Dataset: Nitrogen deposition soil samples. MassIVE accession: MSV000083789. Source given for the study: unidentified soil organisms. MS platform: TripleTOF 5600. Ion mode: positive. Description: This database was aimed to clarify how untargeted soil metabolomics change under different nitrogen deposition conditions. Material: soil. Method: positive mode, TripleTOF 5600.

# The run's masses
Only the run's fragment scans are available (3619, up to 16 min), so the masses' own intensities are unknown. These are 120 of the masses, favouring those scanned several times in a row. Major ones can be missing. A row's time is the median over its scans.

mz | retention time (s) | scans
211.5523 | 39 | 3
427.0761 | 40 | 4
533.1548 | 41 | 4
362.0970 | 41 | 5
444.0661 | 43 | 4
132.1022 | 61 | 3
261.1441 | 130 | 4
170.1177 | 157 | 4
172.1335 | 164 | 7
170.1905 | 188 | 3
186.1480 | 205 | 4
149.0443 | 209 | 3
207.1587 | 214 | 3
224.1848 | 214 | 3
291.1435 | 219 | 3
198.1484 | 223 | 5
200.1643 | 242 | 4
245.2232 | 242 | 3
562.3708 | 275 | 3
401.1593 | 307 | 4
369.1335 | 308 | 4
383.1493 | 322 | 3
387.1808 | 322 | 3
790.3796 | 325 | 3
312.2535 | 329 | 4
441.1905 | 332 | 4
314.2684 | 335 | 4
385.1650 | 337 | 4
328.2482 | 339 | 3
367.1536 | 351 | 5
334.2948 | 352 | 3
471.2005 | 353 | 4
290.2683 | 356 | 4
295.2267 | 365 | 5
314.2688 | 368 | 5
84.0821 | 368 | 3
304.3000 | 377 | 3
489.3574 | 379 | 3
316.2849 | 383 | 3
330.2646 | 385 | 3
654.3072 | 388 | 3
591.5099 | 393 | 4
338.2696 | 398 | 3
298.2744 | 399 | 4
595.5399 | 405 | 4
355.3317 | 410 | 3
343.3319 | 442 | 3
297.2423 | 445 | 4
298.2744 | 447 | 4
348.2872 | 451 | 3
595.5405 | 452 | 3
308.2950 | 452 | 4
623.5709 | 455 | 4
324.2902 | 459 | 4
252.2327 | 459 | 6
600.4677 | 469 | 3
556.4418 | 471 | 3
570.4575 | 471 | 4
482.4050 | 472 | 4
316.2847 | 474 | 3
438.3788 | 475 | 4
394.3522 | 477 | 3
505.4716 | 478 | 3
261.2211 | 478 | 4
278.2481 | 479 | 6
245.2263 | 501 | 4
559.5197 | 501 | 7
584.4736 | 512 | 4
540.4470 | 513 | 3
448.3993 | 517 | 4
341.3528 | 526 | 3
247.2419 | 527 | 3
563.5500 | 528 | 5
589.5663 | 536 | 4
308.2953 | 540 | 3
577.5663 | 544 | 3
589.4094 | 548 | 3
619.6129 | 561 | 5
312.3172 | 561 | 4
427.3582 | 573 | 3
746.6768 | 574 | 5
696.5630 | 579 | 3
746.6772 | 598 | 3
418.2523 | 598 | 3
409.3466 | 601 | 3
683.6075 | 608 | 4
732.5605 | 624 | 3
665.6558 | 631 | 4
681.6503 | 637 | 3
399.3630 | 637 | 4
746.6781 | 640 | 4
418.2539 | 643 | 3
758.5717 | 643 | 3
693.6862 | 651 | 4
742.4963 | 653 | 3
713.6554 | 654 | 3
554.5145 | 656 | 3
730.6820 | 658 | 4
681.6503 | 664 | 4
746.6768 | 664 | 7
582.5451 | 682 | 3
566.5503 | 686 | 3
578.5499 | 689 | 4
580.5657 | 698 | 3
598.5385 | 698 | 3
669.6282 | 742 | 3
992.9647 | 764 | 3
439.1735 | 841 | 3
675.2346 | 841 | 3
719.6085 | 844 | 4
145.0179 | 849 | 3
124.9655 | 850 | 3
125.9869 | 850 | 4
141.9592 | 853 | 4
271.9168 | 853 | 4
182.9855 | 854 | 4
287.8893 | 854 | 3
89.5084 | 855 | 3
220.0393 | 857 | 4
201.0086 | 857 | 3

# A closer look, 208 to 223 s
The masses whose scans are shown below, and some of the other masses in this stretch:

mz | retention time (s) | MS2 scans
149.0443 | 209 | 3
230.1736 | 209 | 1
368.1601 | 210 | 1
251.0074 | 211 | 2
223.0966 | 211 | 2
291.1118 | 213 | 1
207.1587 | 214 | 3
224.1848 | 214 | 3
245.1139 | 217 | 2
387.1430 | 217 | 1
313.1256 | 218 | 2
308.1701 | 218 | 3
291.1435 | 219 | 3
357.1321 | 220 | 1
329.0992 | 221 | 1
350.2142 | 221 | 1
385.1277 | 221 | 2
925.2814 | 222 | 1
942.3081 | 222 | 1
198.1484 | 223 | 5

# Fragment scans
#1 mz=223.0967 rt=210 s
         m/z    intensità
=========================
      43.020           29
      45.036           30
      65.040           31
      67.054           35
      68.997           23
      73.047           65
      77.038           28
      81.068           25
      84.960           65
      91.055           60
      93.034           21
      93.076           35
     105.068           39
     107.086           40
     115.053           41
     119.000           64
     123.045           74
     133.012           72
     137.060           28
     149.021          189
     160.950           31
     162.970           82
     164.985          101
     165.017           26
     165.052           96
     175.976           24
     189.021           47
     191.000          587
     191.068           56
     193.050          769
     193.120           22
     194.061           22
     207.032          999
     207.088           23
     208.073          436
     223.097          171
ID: C12H15O4+; most likely C12H14O4 as [M+H]+. No structure assigned. Much of the strong signal is not assigned to this ion.

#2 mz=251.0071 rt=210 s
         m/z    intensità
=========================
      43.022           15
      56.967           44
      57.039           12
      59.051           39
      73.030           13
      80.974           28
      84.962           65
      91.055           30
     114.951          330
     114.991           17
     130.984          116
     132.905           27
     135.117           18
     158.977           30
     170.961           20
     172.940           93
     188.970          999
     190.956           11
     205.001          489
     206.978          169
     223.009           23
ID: Likely inorganic or metal-containing ion. (p = 0.80)

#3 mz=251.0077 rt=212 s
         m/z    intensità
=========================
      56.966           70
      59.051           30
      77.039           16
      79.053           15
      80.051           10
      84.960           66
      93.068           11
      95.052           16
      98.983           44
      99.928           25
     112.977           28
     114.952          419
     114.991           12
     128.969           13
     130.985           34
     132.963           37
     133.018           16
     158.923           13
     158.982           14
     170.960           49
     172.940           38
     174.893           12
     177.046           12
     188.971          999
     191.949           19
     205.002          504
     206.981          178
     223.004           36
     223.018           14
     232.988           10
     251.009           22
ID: Likely inorganic or metal-containing ion. (p = 0.80)

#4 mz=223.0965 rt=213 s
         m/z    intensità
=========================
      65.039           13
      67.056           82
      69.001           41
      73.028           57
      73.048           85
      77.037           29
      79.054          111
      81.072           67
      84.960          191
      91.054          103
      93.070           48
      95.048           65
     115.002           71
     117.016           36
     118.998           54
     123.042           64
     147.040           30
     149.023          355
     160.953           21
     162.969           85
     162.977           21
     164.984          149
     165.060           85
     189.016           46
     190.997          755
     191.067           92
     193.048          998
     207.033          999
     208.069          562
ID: C12H15O4+; most likely C12H14O4 as [M+H]+. No structure assigned. Much of the strong signal is not assigned to this ion.

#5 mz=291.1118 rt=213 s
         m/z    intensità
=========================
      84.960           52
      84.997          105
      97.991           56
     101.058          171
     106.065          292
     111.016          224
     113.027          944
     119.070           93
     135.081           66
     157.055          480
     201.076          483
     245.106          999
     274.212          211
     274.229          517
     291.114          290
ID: Neutral losses: CH2O2 to 245.106. By mass alone: 119.070 C5H11O3+, 106.065 C7H8N+.

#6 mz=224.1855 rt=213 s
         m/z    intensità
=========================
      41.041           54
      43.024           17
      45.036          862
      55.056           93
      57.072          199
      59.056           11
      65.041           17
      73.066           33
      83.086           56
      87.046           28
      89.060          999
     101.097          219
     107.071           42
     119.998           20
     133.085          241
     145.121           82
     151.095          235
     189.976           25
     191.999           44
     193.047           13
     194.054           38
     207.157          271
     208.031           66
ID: Likely Triethylene glycol monobutyl ether, CCCCOCCOCCOCCO (C10H22O4, [M+NH4]+).

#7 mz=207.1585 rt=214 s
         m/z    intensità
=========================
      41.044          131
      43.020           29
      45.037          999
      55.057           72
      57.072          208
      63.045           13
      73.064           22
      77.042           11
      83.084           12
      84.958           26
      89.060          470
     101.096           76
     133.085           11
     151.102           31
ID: Appears at about the same time as scan 6, and the two masses fit one molecule, C10H22O4, as [M+NH4]+ there and [M+H]+ here. C10H22O4, seen as [M+H]+. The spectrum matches Triethylene glycol monobutyl ether, CCCCOCCOCCOCCO (MSI level 2). Belongs to Organooxygen compounds.
Assigned peaks:
m/z 133.085 C6H13O3+ (piece *CCOCCOCCO)
m/z 101.096 C6H13O+ (piece *CCOCCCC)
m/z 89.060 C4H9O2+ (piece *CCOCCO)
m/z 63.045 C2H7O2+

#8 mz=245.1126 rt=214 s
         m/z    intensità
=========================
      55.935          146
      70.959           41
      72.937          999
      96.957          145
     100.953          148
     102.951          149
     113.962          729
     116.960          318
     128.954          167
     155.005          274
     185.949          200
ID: Appears at about the same time as scan 6, and the two masses fit one molecule, C10H22O4, as [M+NH4]+ there and [M+K]+ here. Without that clue: Likely inorganic or metal-containing ion. (p = 0.80)

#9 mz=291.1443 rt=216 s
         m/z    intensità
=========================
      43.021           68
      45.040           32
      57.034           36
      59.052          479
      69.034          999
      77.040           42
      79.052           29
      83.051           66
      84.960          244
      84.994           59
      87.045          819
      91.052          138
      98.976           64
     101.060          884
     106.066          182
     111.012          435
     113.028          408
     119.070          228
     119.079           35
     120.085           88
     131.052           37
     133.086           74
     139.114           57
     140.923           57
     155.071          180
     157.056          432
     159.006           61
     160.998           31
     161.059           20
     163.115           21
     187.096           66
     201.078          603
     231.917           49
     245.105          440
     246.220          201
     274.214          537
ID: Tentatively COC(=O)CC(C)OC(=O)CC(C)OC(=O)CC(C)O or a related isomer (C13H22O7, [M+H]+).

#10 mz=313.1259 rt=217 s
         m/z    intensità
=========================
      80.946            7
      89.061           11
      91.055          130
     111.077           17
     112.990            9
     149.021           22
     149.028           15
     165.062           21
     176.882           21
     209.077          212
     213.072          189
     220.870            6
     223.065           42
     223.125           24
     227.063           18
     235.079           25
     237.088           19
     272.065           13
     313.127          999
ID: Appears at about the same time as scan 9, and together they fit one molecule, C13H22O7, as [M+H]+ there and [M+Na]+ here. Going by this scan only: Ion formula probably C15H21O7+. A better scan would help confirm this.

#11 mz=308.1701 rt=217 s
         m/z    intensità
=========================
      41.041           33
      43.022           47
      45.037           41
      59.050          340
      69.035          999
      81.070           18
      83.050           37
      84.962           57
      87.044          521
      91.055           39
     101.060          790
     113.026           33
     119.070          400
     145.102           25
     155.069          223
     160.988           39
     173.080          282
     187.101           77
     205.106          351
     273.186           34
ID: Elutes with scan 9, and the two masses fit one molecule, C13H22O7, as [M+H]+ there and [M+NH4]+ here. That would make the ion C13H26NO7+.
Assigned peaks:
m/z 205.106 C9H17O5+
m/z 173.080 C8H13O4+
m/z 119.070 C5H11O3+
m/z 101.060 C5H9O2+
m/z 87.044 C4H7O2+
m/z 59.050 C3H7O+
Candidates for C13H22O7 [M+NH4]+, with the chance of each:
COC(=O)CC(C)OC(=O)CC(C)OC(=O)CC(C)O, p=0.46
other, p=0.54

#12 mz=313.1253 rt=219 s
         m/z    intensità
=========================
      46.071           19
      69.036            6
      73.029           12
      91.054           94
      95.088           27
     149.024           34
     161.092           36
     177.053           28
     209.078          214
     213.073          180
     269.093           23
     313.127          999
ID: Comes out with scan 9, and together they fit one molecule, C13H22O7, as [M+H]+ there and [M+Na]+ here. The ion is then C13H22NaO7+.
Assigned peaks:
m/z 313.127 C13H22NaO7+ precursor
m/z 213.073 C8H14NaO5+
m/z 209.078 C9H14NaO4+
m/z 177.053 C8H10NaO3+
m/z 149.024 C8H5O3+
m/z 91.054 C7H7+
m/z 73.029 C3H5O2+
Candidates for C13H22O7 [M+Na]+, with the chance of each:
COC(=O)CC(C)OC(=O)CC(C)OC(=O)CC(C)O, p=0.24
other, p=0.76

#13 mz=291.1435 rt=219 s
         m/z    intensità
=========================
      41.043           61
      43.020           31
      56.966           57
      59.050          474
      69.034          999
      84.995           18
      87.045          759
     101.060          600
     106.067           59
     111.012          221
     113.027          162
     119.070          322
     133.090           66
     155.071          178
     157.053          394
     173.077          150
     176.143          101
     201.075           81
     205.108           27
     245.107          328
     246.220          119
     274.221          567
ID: Tentatively COC(=O)CC(C)OC(=O)CC(C)OC(=O)CC(C)O or a related isomer (C13H22O7, [M+H]+). (p = 0.51).
Assigned peaks:
m/z 201.075 C9H13O5+ loss of C4H10O2
m/z 155.071 C8H11O3+
m/z 119.070 C5H11O3+
m/z 101.060 C5H9O2+
m/z 87.045 C4H7O2+
m/z 69.034 C4H5O+
m/z 59.050 C3H7O+
Candidates for C13H22O7 [M+H]+, with the chance of each:
COC(=O)CC(C)OC(=O)CC(C)OC(=O)CC(C)O, p=0.34
other, p=0.66

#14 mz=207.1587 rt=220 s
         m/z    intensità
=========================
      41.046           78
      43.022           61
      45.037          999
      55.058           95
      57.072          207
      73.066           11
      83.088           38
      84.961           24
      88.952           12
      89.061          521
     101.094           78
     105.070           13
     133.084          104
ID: Elutes with scan 6, and together they fit one molecule, C10H22O4, as [M+NH4]+ there and [M+H]+ here. [M+H]+ of C10H22O4; best candidate, uncertain: Triethylene glycol monobutyl ether, CCCCOCCOCCOCCO. Much of the strong signal is not assigned to this ion.

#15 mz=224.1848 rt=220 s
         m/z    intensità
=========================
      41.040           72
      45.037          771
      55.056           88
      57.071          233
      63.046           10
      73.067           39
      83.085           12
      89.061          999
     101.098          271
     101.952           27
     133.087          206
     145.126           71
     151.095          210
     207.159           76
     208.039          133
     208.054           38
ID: Ion formula probably C10H26NO4+. Another ion of the same compound would help confirm this. Much of the strong signal is not assigned to this ion.

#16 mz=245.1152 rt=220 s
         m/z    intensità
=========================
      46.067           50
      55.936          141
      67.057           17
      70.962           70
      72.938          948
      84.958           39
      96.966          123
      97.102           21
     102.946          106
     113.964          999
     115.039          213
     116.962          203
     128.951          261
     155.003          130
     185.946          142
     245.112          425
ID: Appears at about the same time as scan 6, and together they fit one molecule, C10H22O4, as [M+NH4]+ there and [M+K]+ here. So this ion is probably C10H22KO4+.

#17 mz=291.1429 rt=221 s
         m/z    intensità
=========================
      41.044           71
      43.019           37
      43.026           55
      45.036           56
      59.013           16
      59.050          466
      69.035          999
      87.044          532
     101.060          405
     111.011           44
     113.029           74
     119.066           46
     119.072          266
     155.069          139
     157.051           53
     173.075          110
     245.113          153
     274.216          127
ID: The ion is C13H23O7+. A better scan would help confirm this. Much of the strong signal is not assigned to this ion.

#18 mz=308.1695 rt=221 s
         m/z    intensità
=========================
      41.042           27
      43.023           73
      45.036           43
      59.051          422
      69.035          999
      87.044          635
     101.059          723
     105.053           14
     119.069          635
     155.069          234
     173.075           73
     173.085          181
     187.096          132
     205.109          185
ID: Elutes with scan 9, and the two masses fit one molecule, C13H22O7, as [M+H]+ there and [M+NH4]+ here. The ion is then C13H26NO7+.

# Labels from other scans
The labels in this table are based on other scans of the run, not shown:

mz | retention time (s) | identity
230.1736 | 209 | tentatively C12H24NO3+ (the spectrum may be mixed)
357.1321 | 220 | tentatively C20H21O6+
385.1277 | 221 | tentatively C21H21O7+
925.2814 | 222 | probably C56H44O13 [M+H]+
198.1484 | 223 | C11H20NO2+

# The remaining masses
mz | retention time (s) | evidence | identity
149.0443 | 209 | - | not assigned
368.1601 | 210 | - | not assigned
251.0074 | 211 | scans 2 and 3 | probably an inorganic or metal-containing ion
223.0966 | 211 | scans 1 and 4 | probably C12H14O4 [M+H]+ (the spectrum may be mixed)
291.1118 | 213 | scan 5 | not assigned
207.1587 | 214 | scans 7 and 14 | putatively Triethylene glycol monobutyl ether, C10H22O4 [M+H]+, usually a lab contaminant
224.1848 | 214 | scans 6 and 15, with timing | probably [M+NH4]+ of the molecule that gives 207.1587 (putatively Triethylene glycol monobutyl ether), usually a lab contaminant
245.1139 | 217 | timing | probably [M+K]+ of the molecule that gives 207.1587 (putatively Triethylene glycol monobutyl ether), usually a lab contaminant
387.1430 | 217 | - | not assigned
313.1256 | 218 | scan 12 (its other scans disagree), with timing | probably [M+Na]+ of the molecule that gives 291.1435 (tentatively COC(=O)CC(C)OC(=O)CC(C)OC(=O)CC(C)O or an isomer)
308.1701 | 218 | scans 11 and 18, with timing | probably [M+NH4]+ of the molecule that gives 291.1435 (tentatively COC(=O)CC(C)OC(=O)CC(C)OC(=O)CC(C)O or an isomer)
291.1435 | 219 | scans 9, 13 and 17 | tentatively COC(=O)CC(C)OC(=O)CC(C)OC(=O)CC(C)O or an isomer, C13H22O7 [M+H]+
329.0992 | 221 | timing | probably [M+K]+ of the molecule that gives 291.1435 (tentatively COC(=O)CC(C)OC(=O)CC(C)OC(=O)CC(C)O or an isomer)
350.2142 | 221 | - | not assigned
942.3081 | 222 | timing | probably [M+NH4]+ of the molecule that gives 925.2814 (C56H44O13)

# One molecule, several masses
- At 214 s, 3 masses probably come from one molecule, putatively Triethylene glycol monobutyl ether (C10H22O4), usually a lab contaminant: 207.1587 [M+H]+, 224.1848 [M+NH4]+ and 245.1139 [M+K]+.
- At 219 s, 4 masses probably come from one molecule, tentatively COC(=O)CC(C)OC(=O)CC(C)OC(=O)CC(C)O or an isomer (C13H22O7): 291.1435 [M+H]+, 313.1256 [M+Na]+, 308.1701 [M+NH4]+ and 329.0992 [M+K]+.
- At 222 s, 2 masses probably come from one molecule, C56H44O13: 925.2814 [M+H]+ and 942.3081 [M+NH4]+.